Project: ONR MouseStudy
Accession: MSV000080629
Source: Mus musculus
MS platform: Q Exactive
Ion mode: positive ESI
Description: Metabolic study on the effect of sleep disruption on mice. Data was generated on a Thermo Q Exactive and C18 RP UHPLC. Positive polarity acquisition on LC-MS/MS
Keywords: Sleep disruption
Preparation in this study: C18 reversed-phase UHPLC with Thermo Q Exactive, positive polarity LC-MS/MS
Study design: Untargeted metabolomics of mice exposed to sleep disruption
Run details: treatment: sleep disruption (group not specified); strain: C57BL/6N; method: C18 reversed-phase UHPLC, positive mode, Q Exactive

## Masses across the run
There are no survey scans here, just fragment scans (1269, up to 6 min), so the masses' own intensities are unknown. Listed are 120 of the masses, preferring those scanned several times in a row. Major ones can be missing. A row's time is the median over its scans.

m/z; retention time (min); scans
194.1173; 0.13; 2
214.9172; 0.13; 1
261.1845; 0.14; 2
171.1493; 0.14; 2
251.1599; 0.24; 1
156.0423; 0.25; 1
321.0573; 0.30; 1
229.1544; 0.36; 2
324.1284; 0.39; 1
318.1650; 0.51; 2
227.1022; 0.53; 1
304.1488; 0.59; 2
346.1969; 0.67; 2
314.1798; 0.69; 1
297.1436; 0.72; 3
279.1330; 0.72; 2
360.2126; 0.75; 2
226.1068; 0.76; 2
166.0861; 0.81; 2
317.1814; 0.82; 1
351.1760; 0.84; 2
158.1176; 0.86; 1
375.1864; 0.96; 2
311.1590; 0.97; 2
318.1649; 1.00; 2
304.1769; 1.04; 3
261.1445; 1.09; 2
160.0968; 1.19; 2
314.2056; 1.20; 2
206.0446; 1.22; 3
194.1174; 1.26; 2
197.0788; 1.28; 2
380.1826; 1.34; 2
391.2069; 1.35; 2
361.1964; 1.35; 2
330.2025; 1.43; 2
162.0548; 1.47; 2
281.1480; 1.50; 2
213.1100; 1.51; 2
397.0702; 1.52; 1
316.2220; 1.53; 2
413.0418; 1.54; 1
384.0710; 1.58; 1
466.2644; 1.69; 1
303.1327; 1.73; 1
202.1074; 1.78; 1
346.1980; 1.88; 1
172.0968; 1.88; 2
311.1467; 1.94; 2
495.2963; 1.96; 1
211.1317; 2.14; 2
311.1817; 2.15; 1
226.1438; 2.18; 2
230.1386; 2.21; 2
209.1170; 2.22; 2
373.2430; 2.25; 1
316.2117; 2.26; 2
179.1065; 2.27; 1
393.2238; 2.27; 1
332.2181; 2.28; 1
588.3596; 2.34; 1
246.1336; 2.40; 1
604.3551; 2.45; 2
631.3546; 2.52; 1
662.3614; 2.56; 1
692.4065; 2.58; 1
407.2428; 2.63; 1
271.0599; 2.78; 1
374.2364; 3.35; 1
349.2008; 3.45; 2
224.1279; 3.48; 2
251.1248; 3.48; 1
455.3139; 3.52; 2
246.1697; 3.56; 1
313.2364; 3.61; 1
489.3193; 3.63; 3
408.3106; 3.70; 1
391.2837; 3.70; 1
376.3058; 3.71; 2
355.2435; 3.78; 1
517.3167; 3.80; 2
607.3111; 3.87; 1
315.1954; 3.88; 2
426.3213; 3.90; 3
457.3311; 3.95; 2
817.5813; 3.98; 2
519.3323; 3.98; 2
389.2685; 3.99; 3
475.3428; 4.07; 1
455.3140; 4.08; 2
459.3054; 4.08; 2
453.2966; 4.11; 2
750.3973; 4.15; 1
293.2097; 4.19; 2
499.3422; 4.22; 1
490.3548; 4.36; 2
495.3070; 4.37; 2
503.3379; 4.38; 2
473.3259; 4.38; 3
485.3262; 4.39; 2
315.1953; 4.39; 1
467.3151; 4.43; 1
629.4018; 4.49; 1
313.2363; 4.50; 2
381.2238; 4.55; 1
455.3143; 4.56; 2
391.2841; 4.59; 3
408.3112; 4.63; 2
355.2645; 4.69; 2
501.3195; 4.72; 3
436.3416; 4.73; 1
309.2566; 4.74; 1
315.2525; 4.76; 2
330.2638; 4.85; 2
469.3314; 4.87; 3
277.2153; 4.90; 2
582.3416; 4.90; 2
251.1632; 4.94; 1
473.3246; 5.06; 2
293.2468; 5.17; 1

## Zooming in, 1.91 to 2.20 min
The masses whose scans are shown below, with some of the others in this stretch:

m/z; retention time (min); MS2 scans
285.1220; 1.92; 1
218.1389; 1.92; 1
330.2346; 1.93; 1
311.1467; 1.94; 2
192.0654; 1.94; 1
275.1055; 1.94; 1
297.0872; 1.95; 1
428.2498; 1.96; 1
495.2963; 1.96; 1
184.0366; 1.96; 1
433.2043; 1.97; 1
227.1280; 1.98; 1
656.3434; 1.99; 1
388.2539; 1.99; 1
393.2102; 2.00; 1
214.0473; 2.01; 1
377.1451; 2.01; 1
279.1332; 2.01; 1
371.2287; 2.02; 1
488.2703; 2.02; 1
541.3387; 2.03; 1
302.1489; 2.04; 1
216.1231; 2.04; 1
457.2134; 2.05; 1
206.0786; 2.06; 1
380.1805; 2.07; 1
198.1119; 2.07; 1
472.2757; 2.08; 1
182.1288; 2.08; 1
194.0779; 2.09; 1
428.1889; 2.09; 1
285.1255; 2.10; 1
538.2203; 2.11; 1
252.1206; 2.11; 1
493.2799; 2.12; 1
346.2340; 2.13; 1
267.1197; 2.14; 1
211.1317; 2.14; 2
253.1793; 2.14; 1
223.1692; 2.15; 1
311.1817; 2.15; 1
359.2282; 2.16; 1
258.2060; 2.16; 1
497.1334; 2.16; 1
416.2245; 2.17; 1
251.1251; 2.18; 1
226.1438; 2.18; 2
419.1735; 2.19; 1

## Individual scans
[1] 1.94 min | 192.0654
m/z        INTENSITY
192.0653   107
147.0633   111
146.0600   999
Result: Tentatively 5-hydroxyindole-3-acetic acid, O=C(O)Cc1c[nH]c2ccc(O)cc12 (C10H9NO3, [M+H]+).
Possible structures for C10H9NO3 [M+H]+ (probability):
5-hydroxyindole-3-acetic acid, O=C(O)Cc1c[nH]c2ccc(O)cc12, p=52%
(2-oxo-2,3-dihydro-1H-indol-3-yl)acetic acid, O=C(O)CC1C(O)=Nc2ccccc21, p=4%
something else, p=44%
Peak assignments:
146.0600 C9H8NO+ loss of CH2O2
192.0653 precursor

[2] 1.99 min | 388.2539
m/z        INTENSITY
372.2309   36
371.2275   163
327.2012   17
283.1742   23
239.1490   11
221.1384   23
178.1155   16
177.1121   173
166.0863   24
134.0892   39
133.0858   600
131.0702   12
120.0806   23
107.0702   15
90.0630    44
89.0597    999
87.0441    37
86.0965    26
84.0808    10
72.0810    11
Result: Likely Octaethylene glycol, OCCOCCOCCOCCOCCOCCOCCOCCO (C16H34O9, [M+NH4]+).
Possible structures for C16H34O9 [M+NH4]+ (probability):
Octaethylene glycol, OCCOCCOCCOCCOCCOCCOCCOCCO, p=89%
something else, p=11%
Peak assignments:
89.0597 C4H9O2+
133.0858 C6H13O3+
177.1121 C8H17O4+
371.2275 C16H35O9+ loss of NH3

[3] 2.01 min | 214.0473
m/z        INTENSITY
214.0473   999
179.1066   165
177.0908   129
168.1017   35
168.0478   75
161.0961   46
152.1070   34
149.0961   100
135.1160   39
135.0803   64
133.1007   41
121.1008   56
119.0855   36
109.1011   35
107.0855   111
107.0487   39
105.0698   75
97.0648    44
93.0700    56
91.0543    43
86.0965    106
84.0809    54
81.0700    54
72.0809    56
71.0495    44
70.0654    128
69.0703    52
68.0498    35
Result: Appears at about the same time as scan 1, and the two masses fit one molecule, C10H9NO3, as [M+H]+ there and [M+Na]+ here. That would make the ion C10H9NNaO3+.

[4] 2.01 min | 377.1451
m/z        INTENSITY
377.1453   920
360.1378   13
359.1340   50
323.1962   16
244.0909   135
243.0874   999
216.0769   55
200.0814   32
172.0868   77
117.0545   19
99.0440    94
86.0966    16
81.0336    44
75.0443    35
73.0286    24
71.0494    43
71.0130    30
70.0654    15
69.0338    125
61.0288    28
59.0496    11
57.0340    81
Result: [M+H]+, C17H20N4O6, Cc1cc2nc3c(=O)[nH]c(=O)nc-3n(CC(O)C(O)C(O)CO)c2cc1C, Riboflavin [level 2].
Peak assignments:
57.0340 C3H5O+
61.0288 C2H5O2+
69.0338 C4H5O+
71.0130 C3H3O2+
71.0494 C4H7O+
73.0286 C3H5O2+
75.0443 C3H7O2+
81.0336 C5H5O+
99.0440 C5H7O2+
117.0545 C5H9O3+
172.0868 C10H10N3+
200.0814 C11H10N3O+
216.0769 C11H10N3O2+
359.1340 C17H19N4O5+ loss of H2O
377.1453 precursor

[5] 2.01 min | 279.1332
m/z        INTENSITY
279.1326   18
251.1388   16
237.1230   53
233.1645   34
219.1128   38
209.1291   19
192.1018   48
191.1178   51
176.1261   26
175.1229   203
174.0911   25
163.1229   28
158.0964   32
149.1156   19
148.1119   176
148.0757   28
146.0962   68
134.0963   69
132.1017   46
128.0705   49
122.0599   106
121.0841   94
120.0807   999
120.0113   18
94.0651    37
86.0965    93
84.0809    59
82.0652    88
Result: Ion formula probably C14H19N2O4+.
Peak assignments:
82.0652 C5H8N+
84.0809 C5H10N+
86.0965 C5H12N+
120.0807 C8H10N+
122.0599 C7H8NO+
128.0705 C6H10NO2+
132.1017 C6H14NO2+
134.0963 C9H12N+
146.0962 C10H12N+
148.1119 C10H14N+
175.1229 C11H15N2+
191.1178 C11H15N2O+ loss of C3H4O3
192.1018 C11H14NO2+ loss of C3H5NO2
237.1230 C12H17N2O3+ loss of C2H2O
279.1326 precursor

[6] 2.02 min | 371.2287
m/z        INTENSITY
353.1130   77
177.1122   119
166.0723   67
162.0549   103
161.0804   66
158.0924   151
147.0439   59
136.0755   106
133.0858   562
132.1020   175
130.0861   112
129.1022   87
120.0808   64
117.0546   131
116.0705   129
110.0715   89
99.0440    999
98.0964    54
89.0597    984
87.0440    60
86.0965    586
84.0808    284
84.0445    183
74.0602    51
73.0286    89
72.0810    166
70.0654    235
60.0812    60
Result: Elutes with scan 2, and together they fit one molecule, C16H34O9, as [M+NH4]+ there and [M+H]+ here. From this scan alone: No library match. Formula candidates: C17H31N4O5+, score 0.43. Low-mass fragments fit 132.1020 C6H14NO2+, 120.0808 C8H10N+, 117.0546 C5H9O3+, 116.0705 C5H10NO2+, 98.0964 C6H12N+, 89.0597 C4H9O2+, 87.0440 C4H7O2+, 86.0965 C5H12N+, 84.0808 C5H10N+, 84.0445 C4H6NO+, 74.0602 C3H8NO+, 73.0286 C3H5O2+, 72.0810 C4H10N+, 70.0654 C4H8N+, 60.0812 C3H10N+. Possible markers: 89.0597 (polyethylene glycol unit), 86.0965 (leucine or isoleucine immonium), 84.0808 (lysine or pipecolate immonium).

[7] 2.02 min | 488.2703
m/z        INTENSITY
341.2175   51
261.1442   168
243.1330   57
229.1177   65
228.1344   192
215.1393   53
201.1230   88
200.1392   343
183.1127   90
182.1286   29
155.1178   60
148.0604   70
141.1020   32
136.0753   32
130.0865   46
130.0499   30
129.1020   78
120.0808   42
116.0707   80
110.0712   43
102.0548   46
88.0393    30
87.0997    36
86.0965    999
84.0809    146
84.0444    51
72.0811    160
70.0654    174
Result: C21H38N5O8+; most likely C21H37N5O8 as [M+H]+. No structure assigned.
Peak assignments:
70.0654 C4H8N+
72.0811 C4H10N+
84.0444 C4H6NO+
84.0809 C5H10N+
86.0965 C5H12N+
102.0548 C4H8NO2+
110.0712 C5H8N3+
116.0707 C5H10NO2+
120.0808 C8H10N+
129.1020 C6H13N2O+
130.0865 C6H12NO2+
148.0604 C5H10NO4+
155.1178 C8H15N2O+
183.1127 C9H15N2O2+
200.1392 C9H18N3O2+
201.1230 C9H17N2O3+
215.1393 C10H19N2O3+
228.1344 C10H18N3O3+
229.1177 C10H17N2O4+
243.1330 C11H19N2O4+
261.1442 C11H21N2O5+

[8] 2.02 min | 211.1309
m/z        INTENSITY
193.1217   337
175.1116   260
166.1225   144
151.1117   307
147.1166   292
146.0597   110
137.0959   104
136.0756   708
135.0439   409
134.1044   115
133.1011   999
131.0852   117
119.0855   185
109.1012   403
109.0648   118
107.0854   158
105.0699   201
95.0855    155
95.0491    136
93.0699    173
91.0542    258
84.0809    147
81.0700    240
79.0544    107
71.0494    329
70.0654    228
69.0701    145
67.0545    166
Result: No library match. No confident formula. Low-mass fragments fit 147.1166 C11H15+, 133.1011 C10H13+, 119.0855 C9H11+, 107.0854 C8H11+, 95.0855 C7H11+, 93.0699 C7H9+, 91.0542 C7H7+, 71.0494 C4H7O+, 69.0701 C5H9+. Possible markers: 91.0542 (benzyl or tropylium).

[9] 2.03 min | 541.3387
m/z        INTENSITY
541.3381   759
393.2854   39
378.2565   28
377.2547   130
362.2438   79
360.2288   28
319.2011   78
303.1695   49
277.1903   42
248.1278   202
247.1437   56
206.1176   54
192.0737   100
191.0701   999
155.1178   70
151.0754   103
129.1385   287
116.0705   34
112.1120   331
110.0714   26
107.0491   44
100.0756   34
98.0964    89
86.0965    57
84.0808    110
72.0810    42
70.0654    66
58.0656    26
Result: C30H45N4O5+; most likely C30H44N4O5 as [M+H]+. No structure assigned.
Peak assignments:
70.0654 C4H8N+
72.0810 C4H10N+
84.0808 C5H10N+
86.0965 C5H12N+
98.0964 C6H12N+
107.0491 C7H7O+
112.1120 C7H14N+
129.1385 C7H17N2+
151.0754 C9H11O2+
155.1178 C8H15N2O+
191.0701 C11H11O3+
206.1176 C12H16NO2+
247.1437 C14H19N2O2+
248.1278 C14H18NO3+
277.1903 C16H25N2O2+
303.1695 C17H23N2O3+
319.2011 C18H27N2O3+
362.2438 C20H32N3O3+
377.2547 C20H33N4O3+
541.3381 precursor

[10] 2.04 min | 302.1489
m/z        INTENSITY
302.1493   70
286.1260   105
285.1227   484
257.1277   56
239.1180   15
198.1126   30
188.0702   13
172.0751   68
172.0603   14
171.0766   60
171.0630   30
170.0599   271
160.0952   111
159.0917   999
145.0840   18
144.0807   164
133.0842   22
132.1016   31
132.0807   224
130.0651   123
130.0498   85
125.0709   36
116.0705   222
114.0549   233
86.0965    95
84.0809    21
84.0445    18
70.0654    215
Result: Tentative: trp-pro (C16H19N3O3, [M+H]+), NC(Cc1c[nH]c2ccccc12)C(=O)N1CCCC1C(=O)O, or a close isomer.
Peak assignments:
132.0807 C9H10N+
144.0807 C10H10N+
159.0917 C10H11N2+
170.0599 C11H8NO+
257.1277 C15H17N2O2+ loss of CH3NO
285.1227 C16H17N2O3+ loss of NH3
302.1493 precursor

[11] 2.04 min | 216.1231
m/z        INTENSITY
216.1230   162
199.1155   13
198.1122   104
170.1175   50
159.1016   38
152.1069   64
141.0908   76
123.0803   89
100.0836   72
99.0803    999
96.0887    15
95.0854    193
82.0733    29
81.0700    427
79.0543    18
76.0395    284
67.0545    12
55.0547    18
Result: Composition C10H18NO4+; not identified further.
Possible structures for C10H17NO4 [M+H]+ (probability):
CC1CCCC(CC(=O)NCC(=O)O)O1 (in silico), p=9%
2-[(2,4,5-trimethyloxolane-3-carbonyl)amino]acetic acid, CC1OC(C)C(C(=O)NCC(=O)O)C1C, p=3%
something else, p=88%
Peak assignments:
76.0395 C2H6NO2+
81.0700 C6H9+
95.0854 C7H11+
99.0803 C6H11O+
123.0803 C8H11O+ loss of C2H7NO3
141.0908 C8H13O2+ loss of C2H5NO2
152.1069 C9H14NO+ loss of CH2O2 + H2O
170.1175 C9H16NO2+ loss of CH2O2
198.1122 C10H16NO3+ loss of H2O
216.1230 precursor

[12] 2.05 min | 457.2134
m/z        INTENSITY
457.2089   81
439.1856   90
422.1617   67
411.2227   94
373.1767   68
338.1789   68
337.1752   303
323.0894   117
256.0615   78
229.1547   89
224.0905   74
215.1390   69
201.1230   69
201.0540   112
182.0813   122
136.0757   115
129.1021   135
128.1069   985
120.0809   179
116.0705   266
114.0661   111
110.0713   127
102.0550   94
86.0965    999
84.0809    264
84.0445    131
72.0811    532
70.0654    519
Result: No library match. Formula candidates: C16H33N4O11+, score 0.13. Low-mass fragments fit 120.0809 C8H10N+, 116.0705 C5H10NO2+, 102.0550 C4H8NO2+, 86.0965 C5H12N+, 84.0809 C5H10N+, 84.0445 C4H6NO+, 72.0811 C4H10N+, 70.0654 C4H8N+. Possible markers: 120.0809 (phenylalanine immonium), 86.0965 (leucine or isoleucine immonium), 84.0809 (lysine or pipecolate immonium).

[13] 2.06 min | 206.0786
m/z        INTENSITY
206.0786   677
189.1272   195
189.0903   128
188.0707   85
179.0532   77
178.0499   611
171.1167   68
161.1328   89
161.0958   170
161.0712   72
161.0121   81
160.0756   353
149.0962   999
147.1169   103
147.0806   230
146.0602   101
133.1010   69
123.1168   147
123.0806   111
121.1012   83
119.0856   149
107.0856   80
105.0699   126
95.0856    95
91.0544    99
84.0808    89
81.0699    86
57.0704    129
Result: Composition C9H13NNaO3+; not identified further. This ion alone may not settle the call. Much of the strong signal is not assigned to this ion.

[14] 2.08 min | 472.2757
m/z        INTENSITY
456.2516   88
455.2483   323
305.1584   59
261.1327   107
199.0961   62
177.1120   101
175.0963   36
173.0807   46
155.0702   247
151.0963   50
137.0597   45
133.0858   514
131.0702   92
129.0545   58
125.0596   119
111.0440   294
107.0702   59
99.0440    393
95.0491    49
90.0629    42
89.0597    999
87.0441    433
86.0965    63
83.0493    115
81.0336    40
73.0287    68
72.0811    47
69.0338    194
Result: C20H42NO11+; most likely C20H38O11 as [M+NH4]+. No structure assigned.
Possible structures for C20H38O11 [M+NH4]+ (probability):
OCCOCCOCCOCCOC1COC2C(OCCOCCOCCO)COC12 (in silico), p=12%
OCCOCCOCCOCCOC=COC=COCCOCCOCCOCCO (in silico), p=3%
something else, p=85%
Peak assignments:
69.0338 C4H5O+
73.0287 C3H5O2+
83.0493 C5H7O+
87.0441 C4H7O2+
89.0597 C4H9O2+
95.0491 C6H7O+
99.0440 C5H7O2+
107.0702 C4H11O3+
111.0440 C6H7O2+
125.0596 C7H9O2+
129.0545 C6H9O3+
131.0702 C6H11O3+
133.0858 C6H13O3+
137.0597 C8H9O2+
151.0963 C6H15O4+
155.0702 C8H11O3+
173.0807 C8H13O4+
177.1120 C8H17O4+
199.0961 C10H15O4+
455.2483 C20H39O11+ loss of NH3

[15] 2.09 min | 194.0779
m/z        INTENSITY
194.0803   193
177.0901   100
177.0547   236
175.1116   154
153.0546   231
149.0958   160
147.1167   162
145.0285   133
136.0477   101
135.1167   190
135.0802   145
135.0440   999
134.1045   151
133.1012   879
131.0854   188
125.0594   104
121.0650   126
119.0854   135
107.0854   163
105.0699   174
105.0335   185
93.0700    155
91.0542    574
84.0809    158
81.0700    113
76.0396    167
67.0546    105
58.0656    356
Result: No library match. No confident formula. Low-mass fragments fit 133.1012 C10H13+, 121.0650 C8H9O+, 93.0700 C7H9+, 84.0809 C5H10N+, 81.0700 C6H9+, 76.0396 C2H6NO2+, 67.0546 C5H7+, 58.0656 C3H8N+. Possible markers: 84.0809 (lysine or pipecolate immonium).

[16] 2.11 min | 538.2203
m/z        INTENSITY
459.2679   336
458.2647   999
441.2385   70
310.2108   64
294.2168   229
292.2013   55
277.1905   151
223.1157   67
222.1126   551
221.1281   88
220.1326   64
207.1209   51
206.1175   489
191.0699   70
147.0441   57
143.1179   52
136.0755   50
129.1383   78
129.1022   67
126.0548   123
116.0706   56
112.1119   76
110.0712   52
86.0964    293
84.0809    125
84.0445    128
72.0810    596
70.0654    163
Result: C25H36N3O8S+; most likely C25H35N3O8S as [M+H]+. No structure assigned.
Peak assignments:
70.0654 C4H8N+
72.0810 C4H10N+
84.0445 C4H6NO+
84.0809 C5H10N+
86.0964 C5H12N+
110.0712 C5H8N3+
112.1119 C7H14N+
116.0706 C5H10NO2+
126.0548 C6H8NO2+
129.1022 C6H13N2O+
129.1383 C7H17N2+
136.0755 C8H10NO+
143.1179 C7H15N2O+
147.0441 C9H7O2+
191.0699 C11H11O3+
206.1175 C12H16NO2+
220.1326 C13H18NO2+
221.1281 C12H17N2O2+
222.1126 C12H16NO3+
277.1905 C16H25N2O2+
292.2013 C16H26N3O2+
294.2168 C16H28N3O2+
310.2108 C16H28N3O3+
441.2385 C25H33N2O5+ loss of H3NO3S
458.2647 C25H36N3O5+ loss of SO3

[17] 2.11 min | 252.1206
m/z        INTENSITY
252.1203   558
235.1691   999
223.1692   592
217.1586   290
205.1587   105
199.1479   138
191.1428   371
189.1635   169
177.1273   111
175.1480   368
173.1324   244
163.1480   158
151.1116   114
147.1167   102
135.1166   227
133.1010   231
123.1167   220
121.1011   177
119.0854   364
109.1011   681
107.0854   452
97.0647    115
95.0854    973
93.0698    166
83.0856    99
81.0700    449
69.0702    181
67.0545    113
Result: C11H19NNaO4+; most likely C11H19NO4 as [M+Na]+. No structure assigned. This ion alone may not settle the call.
Peak assignments:
67.0545 C5H7+
69.0702 C5H9+
81.0700 C6H9+
83.0856 C6H11+
93.0698 C7H9+
95.0854 C7H11+
97.0647 C6H9O+
107.0854 C8H11+
109.1011 C8H13+
119.0854 C9H11+
121.1011 C9H13+
123.1167 C9H15+
133.1010 C10H13+
135.1166 C10H15+
151.1116 C10H15O+
252.1203 precursor

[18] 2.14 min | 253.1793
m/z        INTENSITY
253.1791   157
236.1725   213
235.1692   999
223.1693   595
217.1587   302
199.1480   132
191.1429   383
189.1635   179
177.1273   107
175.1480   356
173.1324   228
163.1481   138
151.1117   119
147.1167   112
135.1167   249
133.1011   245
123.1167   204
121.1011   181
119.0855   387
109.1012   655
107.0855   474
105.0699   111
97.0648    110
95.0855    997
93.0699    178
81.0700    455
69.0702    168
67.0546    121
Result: C15H25O3+; most likely C15H24O3 as [M+H]+. No structure assigned.
Peak assignments:
67.0546 C5H7+
69.0702 C5H9+
81.0700 C6H9+
93.0699 C7H9+
95.0855 C7H11+
97.0648 C6H9O+
105.0699 C8H9+
107.0855 C8H11+
109.1012 C8H13+
119.0855 C9H11+
121.1011 C9H13+
123.1167 C9H15+
133.1011 C10H13+
135.1167 C10H15+
147.1167 C11H15+
151.1117 C10H15O+
163.1481 C12H19+ loss of C3H6O3
173.1324 C13H17+
175.1480 C13H19+ loss of C2H6O3
177.1273 C12H17O+ loss of C3H8O2
189.1635 C14H21+ loss of CH2O2 + H2O
191.1429 C13H19O+ loss of C2H6O2
199.1480 C15H19+ loss of 3 H2O
217.1587 C15H21O+ loss of 2 H2O
223.1693 C14H23O2+ loss of CH2O
235.1692 C15H23O2+ loss of H2O
253.1791 precursor

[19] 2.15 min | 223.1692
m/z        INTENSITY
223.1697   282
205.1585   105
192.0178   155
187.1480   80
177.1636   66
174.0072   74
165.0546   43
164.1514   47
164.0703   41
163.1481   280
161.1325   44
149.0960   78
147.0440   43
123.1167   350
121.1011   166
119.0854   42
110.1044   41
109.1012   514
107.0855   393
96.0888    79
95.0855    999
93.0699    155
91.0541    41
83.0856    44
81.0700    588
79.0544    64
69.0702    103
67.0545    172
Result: Composition C14H23O2+; not identified further.
Peak assignments:
67.0545 C5H7+
69.0702 C5H9+
79.0544 C6H7+
81.0700 C6H9+
83.0856 C6H11+
91.0541 C7H7+
93.0699 C7H9+
95.0855 C7H11+
107.0855 C8H11+
109.1012 C8H13+
119.0854 C9H11+
121.1011 C9H13+
123.1167 C9H15+
149.0960 C10H13O+ loss of C4H10O
161.1325 C12H17+ loss of C2H6O2
163.1481 C12H19+ loss of C2H4O2
177.1636 C13H21+ loss of CH2O2
187.1480 C14H19+ loss of 2 H2O
205.1585 C14H21O+ loss of H2O
223.1697 precursor

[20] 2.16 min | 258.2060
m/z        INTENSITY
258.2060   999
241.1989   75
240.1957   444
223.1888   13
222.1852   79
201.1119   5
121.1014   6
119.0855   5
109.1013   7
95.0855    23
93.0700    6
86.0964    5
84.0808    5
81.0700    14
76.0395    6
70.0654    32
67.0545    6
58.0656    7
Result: C14H28NO3+; most likely C14H27NO3 as [M+H]+. No structure assigned.
Possible structures for C14H27NO3 [M+H]+ (probability):
CC1NC(CCCCCCCC(=O)O)CCC1O, p=21%
something else, p=79%
Peak assignments:
70.0654 C4H8N+
95.0855 C7H11+
222.1852 C14H24NO+ loss of 2 H2O
240.1957 C14H26NO2+ loss of H2O
258.2060 precursor

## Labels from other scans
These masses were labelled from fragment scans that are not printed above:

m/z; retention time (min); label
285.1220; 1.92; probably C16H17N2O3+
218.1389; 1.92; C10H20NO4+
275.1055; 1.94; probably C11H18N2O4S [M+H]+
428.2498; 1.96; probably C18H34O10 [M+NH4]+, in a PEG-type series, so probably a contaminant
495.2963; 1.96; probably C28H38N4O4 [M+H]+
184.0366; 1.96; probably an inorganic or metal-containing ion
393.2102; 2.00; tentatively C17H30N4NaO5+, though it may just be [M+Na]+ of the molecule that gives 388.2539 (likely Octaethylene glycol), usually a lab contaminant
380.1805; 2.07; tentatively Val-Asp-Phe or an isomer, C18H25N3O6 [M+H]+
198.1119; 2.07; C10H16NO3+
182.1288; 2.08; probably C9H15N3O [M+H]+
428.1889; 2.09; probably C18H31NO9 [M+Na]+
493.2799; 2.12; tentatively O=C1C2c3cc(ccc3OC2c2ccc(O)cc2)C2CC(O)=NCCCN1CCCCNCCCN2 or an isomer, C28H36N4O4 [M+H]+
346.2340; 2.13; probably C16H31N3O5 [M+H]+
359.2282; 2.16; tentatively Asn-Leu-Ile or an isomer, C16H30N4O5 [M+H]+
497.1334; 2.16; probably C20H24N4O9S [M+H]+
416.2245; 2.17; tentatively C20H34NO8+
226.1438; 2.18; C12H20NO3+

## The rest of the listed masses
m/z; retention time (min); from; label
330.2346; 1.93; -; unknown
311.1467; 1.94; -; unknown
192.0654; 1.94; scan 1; tentatively 5-hydroxyindole-3-acetic acid, C10H9NO3 [M+H]+
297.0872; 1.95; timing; probably [M+Na]+ of the molecule that gives 275.1055 (C11H18N2O4S)
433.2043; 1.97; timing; probably [M+Na]+ of the molecule that gives 428.2498 (C18H34O10), in a PEG-type series, so probably a contaminant
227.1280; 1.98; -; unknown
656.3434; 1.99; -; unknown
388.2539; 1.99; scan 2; likely Octaethylene glycol, C16H34O9 [M+NH4]+, usually a lab contaminant
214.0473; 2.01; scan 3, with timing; probably [M+Na]+ of the molecule that gives 192.0654 (tentatively 5-hydroxyindole-3-acetic acid)
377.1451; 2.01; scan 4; putatively Riboflavin, C17H20N4O6 [M+H]+
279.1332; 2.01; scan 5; tentatively C14H19N2O4+
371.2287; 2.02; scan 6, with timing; probably [M+H]+ of the molecule that gives 388.2539 (likely Octaethylene glycol), usually a lab contaminant
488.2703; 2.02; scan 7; probably C21H37N5O8 [M+H]+
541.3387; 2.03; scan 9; probably C30H44N4O5 [M+H]+
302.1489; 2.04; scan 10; tentatively trp-pro or an isomer, C16H19N3O3 [M+H]+
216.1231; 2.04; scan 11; C10H18NO4+
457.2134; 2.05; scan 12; unknown
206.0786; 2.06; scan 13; probably C9H13NNaO3+ (the spectrum may be mixed)
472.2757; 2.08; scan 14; probably C20H38O11 [M+NH4]+, in a PEG-type series, so probably a contaminant
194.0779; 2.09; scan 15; unknown
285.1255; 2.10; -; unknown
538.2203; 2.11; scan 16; probably C25H35N3O8S [M+H]+
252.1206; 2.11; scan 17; probably C11H19NO4 [M+Na]+
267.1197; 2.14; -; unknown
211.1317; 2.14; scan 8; unknown
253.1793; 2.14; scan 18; probably C15H24O3 [M+H]+
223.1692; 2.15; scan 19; C14H23O2+
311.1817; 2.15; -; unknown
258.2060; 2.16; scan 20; probably C14H27NO3 [M+H]+
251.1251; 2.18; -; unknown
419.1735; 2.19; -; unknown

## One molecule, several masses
- At 1.94 min, 2 masses probably come from one molecule, tentatively 5-hydroxyindole-3-acetic acid (C10H9NO3): 192.0654 [M+H]+ and 214.0473 [M+Na]+.
- At 1.94 min, 2 masses probably come from one molecule, C11H18N2O4S: 275.1055 [M+H]+ and 297.0872 [M+Na]+.
- At 1.96 min, 2 masses probably come from one molecule, C18H34O10, in a PEG-type series, so probably a contaminant: 428.2498 [M+NH4]+ and 433.2043 [M+Na]+.
- At 1.99 min, 2 masses probably come from one molecule, likely Octaethylene glycol (C16H34O9), usually a lab contaminant: 388.2539 [M+NH4]+ and 371.2287 [M+H]+.